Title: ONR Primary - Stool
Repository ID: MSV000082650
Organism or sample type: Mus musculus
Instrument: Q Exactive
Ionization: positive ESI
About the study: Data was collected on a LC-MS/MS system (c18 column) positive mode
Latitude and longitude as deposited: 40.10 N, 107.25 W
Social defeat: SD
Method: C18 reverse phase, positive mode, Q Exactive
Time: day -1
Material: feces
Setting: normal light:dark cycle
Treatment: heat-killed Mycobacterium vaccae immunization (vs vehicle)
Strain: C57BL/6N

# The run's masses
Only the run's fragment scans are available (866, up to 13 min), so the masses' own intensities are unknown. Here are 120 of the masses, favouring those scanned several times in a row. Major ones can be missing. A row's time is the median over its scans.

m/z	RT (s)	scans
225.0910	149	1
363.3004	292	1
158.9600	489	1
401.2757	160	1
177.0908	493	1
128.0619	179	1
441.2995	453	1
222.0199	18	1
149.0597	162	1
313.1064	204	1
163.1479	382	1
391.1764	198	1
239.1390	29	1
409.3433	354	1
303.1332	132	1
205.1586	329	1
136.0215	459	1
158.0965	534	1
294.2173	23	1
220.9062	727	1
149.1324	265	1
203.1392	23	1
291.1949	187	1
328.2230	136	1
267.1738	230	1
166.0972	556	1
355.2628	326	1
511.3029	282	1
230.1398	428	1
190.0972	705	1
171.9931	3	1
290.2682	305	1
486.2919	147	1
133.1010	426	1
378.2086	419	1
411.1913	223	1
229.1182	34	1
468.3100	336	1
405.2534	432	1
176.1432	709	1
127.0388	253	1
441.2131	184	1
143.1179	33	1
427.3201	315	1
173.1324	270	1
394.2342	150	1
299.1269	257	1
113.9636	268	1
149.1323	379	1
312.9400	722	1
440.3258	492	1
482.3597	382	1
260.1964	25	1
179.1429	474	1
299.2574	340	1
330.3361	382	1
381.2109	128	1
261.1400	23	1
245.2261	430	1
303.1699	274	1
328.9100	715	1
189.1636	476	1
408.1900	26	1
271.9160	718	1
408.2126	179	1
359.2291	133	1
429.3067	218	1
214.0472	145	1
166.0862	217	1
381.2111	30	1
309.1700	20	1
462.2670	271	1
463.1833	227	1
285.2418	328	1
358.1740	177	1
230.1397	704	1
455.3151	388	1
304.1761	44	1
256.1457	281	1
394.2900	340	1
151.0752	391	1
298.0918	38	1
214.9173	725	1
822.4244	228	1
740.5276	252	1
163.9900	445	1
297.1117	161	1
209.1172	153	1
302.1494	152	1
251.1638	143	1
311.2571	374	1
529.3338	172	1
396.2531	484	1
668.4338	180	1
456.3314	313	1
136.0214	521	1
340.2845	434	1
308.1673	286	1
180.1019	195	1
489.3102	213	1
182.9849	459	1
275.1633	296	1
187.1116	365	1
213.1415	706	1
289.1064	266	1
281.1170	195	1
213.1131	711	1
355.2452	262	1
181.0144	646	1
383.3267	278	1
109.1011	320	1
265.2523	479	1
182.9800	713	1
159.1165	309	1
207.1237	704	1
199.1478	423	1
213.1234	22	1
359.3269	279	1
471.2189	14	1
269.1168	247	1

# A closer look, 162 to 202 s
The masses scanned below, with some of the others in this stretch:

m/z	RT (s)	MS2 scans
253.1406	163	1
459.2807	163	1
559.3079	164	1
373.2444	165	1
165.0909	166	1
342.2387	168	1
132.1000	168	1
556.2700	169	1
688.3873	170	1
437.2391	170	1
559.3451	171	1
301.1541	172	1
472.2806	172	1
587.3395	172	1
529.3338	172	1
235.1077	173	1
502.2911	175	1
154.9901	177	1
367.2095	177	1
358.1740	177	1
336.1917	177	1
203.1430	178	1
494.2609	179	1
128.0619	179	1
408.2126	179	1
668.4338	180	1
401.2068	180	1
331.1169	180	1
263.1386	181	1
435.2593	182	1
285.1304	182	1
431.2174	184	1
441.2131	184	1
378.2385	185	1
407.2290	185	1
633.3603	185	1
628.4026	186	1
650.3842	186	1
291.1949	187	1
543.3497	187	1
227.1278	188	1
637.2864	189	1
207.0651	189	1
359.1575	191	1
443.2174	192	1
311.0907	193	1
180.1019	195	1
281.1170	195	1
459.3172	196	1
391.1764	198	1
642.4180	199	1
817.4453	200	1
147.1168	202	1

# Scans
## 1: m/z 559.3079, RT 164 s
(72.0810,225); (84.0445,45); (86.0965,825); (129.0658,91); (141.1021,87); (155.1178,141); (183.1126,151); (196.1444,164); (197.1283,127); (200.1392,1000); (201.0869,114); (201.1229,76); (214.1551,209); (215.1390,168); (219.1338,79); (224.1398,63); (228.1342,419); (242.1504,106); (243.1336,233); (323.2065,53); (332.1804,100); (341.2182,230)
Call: Ion C24H43N6O9+, likely [M+H]+ of C24H42N6O9; structure open. (p = 0.89).
Assigned peaks:
- 243.1336 = C11H19N2O4+
- 242.1504 = C11H20N3O3+
- 228.1342 = C10H18N3O3+
- 224.1398 = C11H18N3O2+
- 219.1338 = C9H19N2O4+
- 215.1390 = C10H19N2O3+
- 214.1551 = C10H20N3O2+
- 201.1229 = C9H17N2O3+
- 201.0869 = C8H13N2O4+
- 200.1392 = C9H18N3O2+
- 197.1283 = C10H17N2O2+
- 196.1444 = C10H18N3O+
- 183.1126 = C9H15N2O2+
- 155.1178 = C8H15N2O+
- 141.1021 = C7H13N2O+
- 129.0658 = C5H9N2O2+
- 86.0965 = C5H12N+
- 84.0445 = C4H6NO+
- 72.0810 = C4H10N+

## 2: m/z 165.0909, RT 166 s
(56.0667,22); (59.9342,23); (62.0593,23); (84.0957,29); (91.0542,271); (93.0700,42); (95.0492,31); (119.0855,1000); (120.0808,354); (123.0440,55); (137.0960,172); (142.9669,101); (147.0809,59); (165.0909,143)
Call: Mass differences fit CO to 137.0960, CH2O2 to 119.0855. By mass alone: 137.0960 C9H13O+, 123.0440 C7H7O2+, 120.0808 C8H10N+, 119.0855 C9H11+, 91.0542 C7H7+.

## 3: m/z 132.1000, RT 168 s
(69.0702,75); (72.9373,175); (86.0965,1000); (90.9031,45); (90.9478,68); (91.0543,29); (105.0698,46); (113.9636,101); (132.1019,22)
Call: Ion C6H14NO2+, likely [M+H]+ of C6H13NO2; structure open. (p = 0.87). Class: Carboxylic acids and derivatives.
Chance of each structure for C6H13NO2 [M+H]+:
- Leucine, CC(C)CC(N)C(=O)O: 0.16
- Isoleucine, CCC(C)C(N)C(=O)O: 0.06
- other: 0.78
Assigned peaks:
- 132.1019 = C6H14NO2+ (precursor)
- 86.0965 = C5H12N+ (CH2O2 lost)
- 69.0702 = C5H9+ (CH5NO2 lost)

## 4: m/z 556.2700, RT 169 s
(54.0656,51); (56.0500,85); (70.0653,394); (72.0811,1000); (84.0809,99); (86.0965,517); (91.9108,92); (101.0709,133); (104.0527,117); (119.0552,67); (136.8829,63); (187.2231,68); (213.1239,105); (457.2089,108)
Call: By mass alone: 101.0709 C4H9N2O+, 86.0965 C5H12N+, 84.0809 C5H10N+, 72.0811 C4H10N+, 70.0653 C4H8N+, 56.0500 C3H6N+. Ranked ion formulas (unconfirmed): C22H42N3O13+ 0.39.

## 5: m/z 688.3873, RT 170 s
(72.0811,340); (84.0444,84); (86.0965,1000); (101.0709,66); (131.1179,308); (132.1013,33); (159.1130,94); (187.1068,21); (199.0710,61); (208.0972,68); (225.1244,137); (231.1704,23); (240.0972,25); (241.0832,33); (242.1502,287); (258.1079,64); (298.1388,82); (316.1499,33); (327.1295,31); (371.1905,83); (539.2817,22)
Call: Ion C30H54N7O11+, likely [M+H]+ of C30H53N7O11; structure open. (p = 0.75).
Assigned peaks:
- 371.1905 = C15H31O10+
- 298.1388 = C13H20N3O5+
- 258.1079 = C10H16N3O5+
- 242.1502 = C11H20N3O3+
- 208.0972 = C11H14NO3+
- 199.0710 = C8H11N2O4+
- 159.1130 = C7H15N2O2+
- 131.1179 = C6H15N2O+
- 101.0709 = C4H9N2O+
- 86.0965 = C5H12N+
- 84.0444 = C4H6NO+
- 72.0811 = C4H10N+

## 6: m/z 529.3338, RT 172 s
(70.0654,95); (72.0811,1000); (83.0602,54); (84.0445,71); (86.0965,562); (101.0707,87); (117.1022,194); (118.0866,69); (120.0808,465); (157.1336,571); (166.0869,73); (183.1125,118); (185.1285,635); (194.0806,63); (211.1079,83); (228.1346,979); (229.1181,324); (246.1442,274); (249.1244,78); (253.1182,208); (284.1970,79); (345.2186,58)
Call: Ion formula probably C24H45N6O7+. (p = 0.78).
Assigned peaks:
- 284.1970 = C14H26N3O3+
- 253.1182 = C12H17N2O4+
- 249.1244 = C13H17N2O3+
- 246.1442 = C10H20N3O4+
- 229.1181 = C10H17N2O4+
- 228.1346 = C10H18N3O3+
- 211.1079 = C10H15N2O3+
- 194.0806 = C10H12NO3+
- 185.1285 = C9H17N2O2+
- 183.1125 = C9H15N2O2+
- 166.0869 = C9H12NO2+
- 157.1336 = C8H17N2O+
- 120.0808 = C8H10N+
- 118.0866 = C5H12NO2+
- 117.1022 = C5H13N2O+
- 101.0707 = C4H9N2O+
- 86.0965 = C5H12N+
- 84.0445 = C4H6NO+
- 83.0602 = C4H7N2+
- 72.0811 = C4H10N+
- 70.0654 = C4H8N+

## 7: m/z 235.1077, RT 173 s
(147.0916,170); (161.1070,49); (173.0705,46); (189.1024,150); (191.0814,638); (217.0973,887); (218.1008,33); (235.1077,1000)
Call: [M+H]+ of C12H14N2O3; best candidate, uncertain: 4-(2-hydroxyethyl)-6,7-dimethyl-1H-quinoxaline-2,3-dione, Cc1cc2[nH]c(=O)c(=O)n(CCO)c2cc1C. (p = 0.56).
Chance of each structure for C12H14N2O3 [M+H]+:
- 4-(2-hydroxyethyl)-6,7-dimethyl-1H-quinoxaline-2,3-dione, Cc1cc2[nH]c(=O)c(=O)n(CCO)c2cc1C: 0.56
- other: 0.44
Assigned peaks:
- 235.1077 = C12H15N2O3+ (precursor)
- 217.0973 = C12H13N2O2+ (H2O lost)
- 191.0814 = C10H11N2O2+ (C2H4O lost)
- 189.1024 = C11H13N2O+ (CH2O2 lost)
- 173.0705 = C10H9N2O+ (C2H6O2 lost)
- 161.1070 = C10H13N2+ (C2H2O3 lost)
- 147.0916 = C9H11N2+ (C3H4O3 lost)

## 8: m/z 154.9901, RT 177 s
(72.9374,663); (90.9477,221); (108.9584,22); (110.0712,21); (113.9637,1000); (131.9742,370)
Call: Reads as inorganic or metal-containing ion. (p = 0.80)

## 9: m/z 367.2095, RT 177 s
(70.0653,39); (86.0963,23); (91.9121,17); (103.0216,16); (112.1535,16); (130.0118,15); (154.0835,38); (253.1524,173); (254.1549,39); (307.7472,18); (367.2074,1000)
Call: By mass alone: 86.0963 C5H12N+, 70.0653 C4H8N+.

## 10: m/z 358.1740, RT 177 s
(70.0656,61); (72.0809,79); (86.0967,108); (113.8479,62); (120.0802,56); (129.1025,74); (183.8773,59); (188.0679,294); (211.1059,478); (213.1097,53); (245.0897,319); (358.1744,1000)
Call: By mass alone: 129.1025 C6H13N2O+, 120.0802 C8H10N+, 86.0967 C5H12N+, 72.0809 C4H10N+, 70.0656 C4H8N+.

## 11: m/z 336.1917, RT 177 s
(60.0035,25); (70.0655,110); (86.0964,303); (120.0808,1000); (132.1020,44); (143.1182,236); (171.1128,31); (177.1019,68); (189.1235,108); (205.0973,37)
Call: Tentatively Gly-Leu-Phe, CC(C)CC(NC(=O)CN)C(=O)NC(Cc1ccccc1)C(=O)O or a related isomer (C17H25N3O4, [M+H]+). (p = 0.51).
Chance of each structure for C17H25N3O4 [M+H]+:
- Gly-Leu-Phe, CC(C)CC(NC(=O)CN)C(=O)NC(Cc1ccccc1)C(=O)O: 0.29
- Gly-Phe-Leu, CC(C)CC(NC(=O)C(Cc1ccccc1)NC(=O)CN)C(=O)O: 0.05
- Gly-Phe-Ile, CCC(C)C(NC(=O)C(Cc1ccccc1)NC(=O)CN)C(=O)O: 0.05
- Gly-Ile-Phe, CCC(C)C(NC(=O)CN)C(=O)NC(Cc1ccccc1)C(=O)O: 0.05
- other: 0.56
Assigned peaks:
- 189.1235 = C8H17N2O3+ (C9H9NO lost)
- 177.1019 = C10H13N2O+ (C7H13NO3 lost)
- 143.1182 = C7H15N2O+ (C10H11NO3 lost)
- 132.1020 = C6H14NO2+
- 120.0808 = C8H10N+
- 86.0964 = C5H12N+
- 70.0655 = C4H8N+

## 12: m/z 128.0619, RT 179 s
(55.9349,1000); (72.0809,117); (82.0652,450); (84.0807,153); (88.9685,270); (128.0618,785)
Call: Reads as inorganic or metal-containing ion. A better scan would help confirm this. (p = 0.78)

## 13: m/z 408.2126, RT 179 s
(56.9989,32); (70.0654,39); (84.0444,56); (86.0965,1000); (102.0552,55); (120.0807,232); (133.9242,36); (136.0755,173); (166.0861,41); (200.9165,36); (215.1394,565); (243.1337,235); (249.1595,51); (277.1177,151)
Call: Tentatively Ile-Glu-Phe, CCC(C)C(N)C(=O)NC(CCC(=O)O)C(=O)NC(Cc1ccccc1)C(=O)O or a related isomer (C20H29N3O6, [M+H]+). (p = 0.52).
Chance of each structure for C20H29N3O6 [M+H]+:
- Ile-Glu-Phe, CCC(C)C(N)C(=O)NC(CCC(=O)O)C(=O)NC(Cc1ccccc1)C(=O)O: 0.34
- Leu-Glu-Phe, CC(C)CC(N)C(=O)NC(CCC(=O)O)C(=O)NC(Cc1ccccc1)C(=O)O: 0.09
- Glu-Ile-Phe, CCC(C)C(NC(=O)C(N)CCC(=O)O)C(=O)NC(Cc1ccccc1)C(=O)O: 0.04
- other: 0.53
Assigned peaks:
- 277.1177 = C14H17N2O4+ (C6H13NO2 lost)
- 249.1595 = C14H21N2O2+ (C6H9NO4 lost)
- 243.1337 = C11H19N2O4+ (C9H11NO2 lost)
- 215.1394 = C10H19N2O3+ (C10H11NO3 lost)
- 166.0861 = C9H12NO2+
- 136.0755 = C8H10NO+
- 120.0807 = C8H10N+
- 102.0552 = C4H8NO2+
- 86.0965 = C5H12N+
- 84.0444 = C4H6NO+

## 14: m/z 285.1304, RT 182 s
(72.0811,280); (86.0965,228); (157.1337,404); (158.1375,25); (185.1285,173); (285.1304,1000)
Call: By mass alone: 86.0965 C5H12N+, 72.0811 C4H10N+.

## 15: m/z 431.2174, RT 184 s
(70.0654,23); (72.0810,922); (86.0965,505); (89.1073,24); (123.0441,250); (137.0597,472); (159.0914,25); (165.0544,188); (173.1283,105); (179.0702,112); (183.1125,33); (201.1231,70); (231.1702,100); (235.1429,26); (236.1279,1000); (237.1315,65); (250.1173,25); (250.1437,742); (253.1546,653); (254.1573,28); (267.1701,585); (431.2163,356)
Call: Ion C23H31N2O6+, likely [M+H]+ of C23H30N2O6; structure open. (p = 0.99). Class: Phenols.
Chance of each structure for C23H30N2O6 [M+H]+:
- COc1cc(CCC(=O)NCCCCNC(=O)CCc2ccc(O)c(O)c2)ccc1O (in silico): 0.20
- COc1ccc(CCC(=O)NCCCCNC(=O)CCc2ccc(O)c(O)c2)cc1O (in silico): 0.03
- other: 0.77
Assigned peaks:
- 431.2163 = C23H31N2O6+ (precursor)
- 267.1701 = C14H23N2O3+ (C9H8O3 lost)
- 253.1546 = C13H21N2O3+ (C10H10O3 lost)
- 250.1437 = C14H20NO3+ (C9H11NO3 lost)
- 236.1279 = C13H18NO3+ (C10H13NO3 lost)
- 231.1702 = C11H23N2O3+
- 201.1231 = C9H17N2O3+
- 179.0702 = C10H11O3+
- 173.1283 = C8H17N2O2+
- 165.0544 = C9H9O3+
- 137.0597 = C8H9O2+
- 123.0441 = C7H7O2+
- 86.0965 = C5H12N+
- 72.0810 = C4H10N+

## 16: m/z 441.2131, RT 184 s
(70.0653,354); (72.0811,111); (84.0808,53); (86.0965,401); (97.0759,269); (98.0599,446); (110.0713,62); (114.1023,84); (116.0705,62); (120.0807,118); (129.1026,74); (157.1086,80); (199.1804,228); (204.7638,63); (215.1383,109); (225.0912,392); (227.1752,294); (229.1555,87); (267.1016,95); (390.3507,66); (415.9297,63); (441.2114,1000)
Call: Ion C23H29N4O5+, likely [M+H]+ of C23H28N4O5; structure open. (p = 0.71).
Chance of each structure for C23H28N4O5 [M+H]+:
- N=C(N)NCCCCNC(=O)C1c2cc(CCC(=O)O)ccc2OC1c1ccc(O)cc1 (in silico): 0.13
- N=C(N)NCCCCNC(=O)C1C(c2ccc(O)cc2)C(C(=O)O)C1c1ccc(O)cc1 (in silico): 0.03
- other: 0.84
Assigned peaks:
- 441.2114 = C23H29N4O5+ (precursor)
- 267.1016 = C17H15O3+ (C6H14N4O2 lost)
- 229.1555 = C11H21N2O3+
- 227.1752 = C12H23N2O2+
- 225.0912 = C15H13O2+
- 215.1383 = C10H19N2O3+
- 199.1804 = C11H23N2O+
- 157.1086 = C6H13N4O+
- 129.1026 = C6H13N2O+
- 120.0807 = C8H10N+
- 116.0705 = C5H10NO2+
- 114.1023 = C5H12N3+
- 110.0713 = C5H8N3+
- 98.0599 = C5H8NO+
- 97.0759 = C5H9N2+
- 86.0965 = C5H12N+
- 84.0808 = C5H10N+
- 72.0811 = C4H10N+
- 70.0653 = C4H8N+

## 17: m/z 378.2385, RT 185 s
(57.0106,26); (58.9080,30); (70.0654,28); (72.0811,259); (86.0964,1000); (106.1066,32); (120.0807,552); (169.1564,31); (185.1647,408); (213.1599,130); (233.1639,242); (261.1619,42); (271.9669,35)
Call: Ion C20H32N3O4+, likely [M+H]+ of C20H31N3O4; structure open. (p = 0.98). Class: Polypeptides.
Chance of each structure for C20H31N3O4 [M+H]+:
- Val-Leu-Phe, CC(C)CC(NC(=O)C(N)C(C)C)C(=O)NC(Cc1ccccc1)C(=O)O: 0.19
- Val-Ile-Phe, CCC(C)C(NC(=O)C(N)C(C)C)C(=O)NC(Cc1ccccc1)C(=O)O: 0.08
- other: 0.73
Assigned peaks:
- 233.1639 = C14H21N2O+ (C6H11NO3 lost)
- 213.1599 = C11H21N2O2+ (C9H11NO2 lost)
- 185.1647 = C10H21N2O+ (C10H11NO3 lost)
- 120.0807 = C8H10N+
- 86.0964 = C5H12N+
- 72.0811 = C4H10N+

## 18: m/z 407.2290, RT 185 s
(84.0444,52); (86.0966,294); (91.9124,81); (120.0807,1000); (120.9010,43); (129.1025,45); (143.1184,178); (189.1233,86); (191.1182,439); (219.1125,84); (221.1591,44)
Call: Ion C20H31N4O5+, likely [M+H]+ of C20H30N4O5; structure open. (p = 0.98). Class: Polypeptides.
Chance of each structure for C20H30N4O5 [M+H]+:
- CCC(C)C(NC(=O)CNC(=O)C(Cc1ccccc1)NC(=O)C(C)N)C(=O)O (in silico): 0.10
- CC(C)CC(NC(=O)CNC(=O)C(Cc1ccccc1)NC(=O)C(C)N)C(=O)O (in silico): 0.03
- other: 0.87
Assigned peaks:
- 219.1125 = C12H15N2O2+ (C8H16N2O3 lost)
- 191.1182 = C11H15N2O+
- 189.1233 = C8H17N2O3+
- 143.1184 = C7H15N2O+
- 129.1025 = C6H13N2O+
- 120.0807 = C8H10N+
- 86.0966 = C5H12N+
- 84.0444 = C4H6NO+

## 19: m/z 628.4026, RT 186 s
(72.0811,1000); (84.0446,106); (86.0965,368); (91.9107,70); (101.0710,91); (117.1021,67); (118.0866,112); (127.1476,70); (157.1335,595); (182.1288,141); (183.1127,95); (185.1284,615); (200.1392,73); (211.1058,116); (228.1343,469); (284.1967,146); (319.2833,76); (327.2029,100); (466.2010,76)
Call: Ion C29H54N7O8+, likely [M+H]+ of C29H53N7O8; structure open. (p = 0.94). Class: Carboxylic acids and derivatives.
Assigned peaks:
- 327.2029 = C15H27N4O4+
- 319.2833 = C18H39O4+
- 284.1967 = C14H26N3O3+
- 228.1343 = C10H18N3O3+
- 200.1392 = C9H18N3O2+
- 185.1284 = C9H17N2O2+
- 183.1127 = C9H15N2O2+
- 182.1288 = C9H16N3O+
- 157.1335 = C8H17N2O+
- 127.1476 = C9H19+
- 118.0866 = C5H12NO2+
- 117.1021 = C5H13N2O+
- 101.0710 = C4H9N2O+
- 86.0965 = C5H12N+
- 84.0446 = C4H6NO+
- 72.0811 = C4H10N+

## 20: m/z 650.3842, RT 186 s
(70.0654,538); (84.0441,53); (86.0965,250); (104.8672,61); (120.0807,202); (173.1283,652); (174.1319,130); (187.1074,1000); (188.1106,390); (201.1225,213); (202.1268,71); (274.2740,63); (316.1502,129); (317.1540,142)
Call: Comes out with scan 19, and together they fit one molecule, C29H53N7O8, as [M+H]+ there and [M+Na]+ here. So this ion is probably C29H53N7NaO8+.
Assigned peaks:
- 274.2740 = C16H36NO2+
- 201.1225 = C9H17N2O3+
- 187.1074 = C8H15N2O3+
- 173.1283 = C8H17N2O2+
- 120.0807 = C8H10N+
- 86.0965 = C5H12N+
- 84.0441 = C4H6NO+
- 70.0654 = C4H8N+

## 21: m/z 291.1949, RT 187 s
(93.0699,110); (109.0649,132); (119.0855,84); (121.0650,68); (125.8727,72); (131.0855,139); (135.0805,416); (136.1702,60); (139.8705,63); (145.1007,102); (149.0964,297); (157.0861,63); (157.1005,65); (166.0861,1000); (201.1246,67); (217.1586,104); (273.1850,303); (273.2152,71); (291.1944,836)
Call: The ion is C18H27O3+. (p = 0.99).
Assigned peaks:
- 291.1944 = C18H27O3+ (precursor)
- 273.1850 = C18H25O2+ (H2O lost)
- 217.1586 = C15H21O+ (C3H6O2 lost)
- 157.1005 = C12H13+ (C6H14O3 lost)
- 157.0861 = C8H13O3+ (C10H14 lost)
- 149.0964 = C10H13O+ (C8H14O2 lost)
- 145.1007 = C11H13+ (C7H14O3 lost)
- 135.0805 = C9H11O+ (C9H16O2 lost)
- 131.0855 = C10H11+ (C8H16O3 lost)
- 121.0650 = C8H9O+ (C10H18O2 lost)
- 119.0855 = C9H11+ (C9H16O3 lost)
- 109.0649 = C7H9O+ (C11H18O2 lost)
- 93.0699 = C7H9+ (C11H18O3 lost)

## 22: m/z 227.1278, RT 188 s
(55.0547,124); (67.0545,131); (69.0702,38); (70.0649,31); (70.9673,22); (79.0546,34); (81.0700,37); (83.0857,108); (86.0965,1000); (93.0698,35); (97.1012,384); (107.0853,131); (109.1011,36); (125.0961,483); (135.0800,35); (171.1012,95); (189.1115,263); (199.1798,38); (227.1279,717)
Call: By mass alone: 125.0961 C8H13O+, 107.0853 C8H11+, 97.1012 C7H13+, 86.0965 C5H12N+, 83.0857 C6H11+, 67.0545 C5H7+, 55.0547 C4H7+.

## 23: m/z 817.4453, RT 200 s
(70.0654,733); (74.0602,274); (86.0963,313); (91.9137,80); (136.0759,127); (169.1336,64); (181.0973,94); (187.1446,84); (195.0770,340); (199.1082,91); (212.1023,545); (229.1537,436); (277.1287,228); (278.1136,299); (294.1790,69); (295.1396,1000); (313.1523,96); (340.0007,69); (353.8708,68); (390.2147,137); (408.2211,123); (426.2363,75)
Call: Ion formula probably C39H61N8O11+. (p = 0.56).
Assigned peaks:
- 390.2147 = C19H28N5O4+
- 313.1523 = C14H17N8O+
- 229.1537 = C11H21N2O3+
- 212.1023 = C9H14N3O3+
- 199.1082 = C9H15N2O3+
- 195.0770 = C9H11N2O3+
- 187.1446 = C9H19N2O2+
- 181.0973 = C9H13N2O2+
- 169.1336 = C9H17N2O+
- 136.0759 = C8H10NO+
- 86.0963 = C5H12N+
- 74.0602 = C3H8NO+
- 70.0654 = C4H8N+

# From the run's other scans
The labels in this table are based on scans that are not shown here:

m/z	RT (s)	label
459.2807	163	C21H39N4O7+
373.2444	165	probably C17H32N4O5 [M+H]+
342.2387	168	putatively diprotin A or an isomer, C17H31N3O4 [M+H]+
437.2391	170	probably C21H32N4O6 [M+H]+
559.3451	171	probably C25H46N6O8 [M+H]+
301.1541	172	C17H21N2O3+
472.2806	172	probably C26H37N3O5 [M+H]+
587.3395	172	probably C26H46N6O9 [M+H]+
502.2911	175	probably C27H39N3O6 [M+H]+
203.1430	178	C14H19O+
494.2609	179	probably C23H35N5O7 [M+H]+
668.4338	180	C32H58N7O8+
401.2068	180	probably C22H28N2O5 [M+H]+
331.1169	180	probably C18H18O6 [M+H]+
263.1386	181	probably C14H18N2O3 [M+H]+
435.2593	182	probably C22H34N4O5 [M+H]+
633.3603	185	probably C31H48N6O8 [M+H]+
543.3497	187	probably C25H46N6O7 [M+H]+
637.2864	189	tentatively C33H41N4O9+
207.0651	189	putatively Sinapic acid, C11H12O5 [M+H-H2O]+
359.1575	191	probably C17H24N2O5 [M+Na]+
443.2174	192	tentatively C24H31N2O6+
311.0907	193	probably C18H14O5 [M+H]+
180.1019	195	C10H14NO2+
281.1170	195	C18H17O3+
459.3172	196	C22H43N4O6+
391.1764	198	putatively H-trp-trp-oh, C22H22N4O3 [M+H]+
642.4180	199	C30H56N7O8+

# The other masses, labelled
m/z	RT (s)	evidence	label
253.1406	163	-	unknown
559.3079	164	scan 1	probably C24H42N6O9 [M+H]+
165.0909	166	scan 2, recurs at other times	unknown (perhaps background, or a peak's tail)
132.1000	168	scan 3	probably C6H13NO2 [M+H]+
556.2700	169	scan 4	unknown
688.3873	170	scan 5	probably C30H53N7O11 [M+H]+
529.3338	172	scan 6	tentatively C24H45N6O7+
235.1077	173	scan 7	tentatively 4-(2-hydroxyethyl)-6,7-dimethyl-1H-quinoxaline-2,3-dione, C12H14N2O3 [M+H]+
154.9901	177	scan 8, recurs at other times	probably an inorganic or metal-containing ion (perhaps background, or a peak's tail)
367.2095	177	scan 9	unknown
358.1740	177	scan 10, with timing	probably [M+Na]+ of the molecule that gives 336.1917 (tentatively Gly-Leu-Phe or an isomer)
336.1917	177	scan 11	tentatively Gly-Leu-Phe or an isomer, C17H25N3O4 [M+H]+
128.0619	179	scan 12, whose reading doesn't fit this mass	unknown
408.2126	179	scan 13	tentatively Ile-Glu-Phe or an isomer, C20H29N3O6 [M+H]+
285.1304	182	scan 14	unknown
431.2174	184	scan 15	probably C23H30N2O6 [M+H]+
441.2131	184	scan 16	probably C23H28N4O5 [M+H]+
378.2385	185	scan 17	probably C20H31N3O4 [M+H]+
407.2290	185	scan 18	probably C20H30N4O5 [M+H]+
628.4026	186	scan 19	probably C29H53N7O8 [M+H]+
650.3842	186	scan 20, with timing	probably [M+Na]+ of the molecule that gives 628.4026 (C29H53N7O8)
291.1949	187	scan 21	C18H27O3+
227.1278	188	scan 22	unknown
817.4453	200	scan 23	tentatively C39H61N8O11+
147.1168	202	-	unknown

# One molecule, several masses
- At 177 s, 2 masses probably come from one molecule, tentatively Gly-Leu-Phe or an isomer (C17H25N3O4): 336.1917 [M+H]+ and 358.1740 [M+Na]+.
- At 186 s, 2 masses probably come from one molecule, C29H53N7O8: 628.4026 [M+H]+ and 650.3842 [M+Na]+.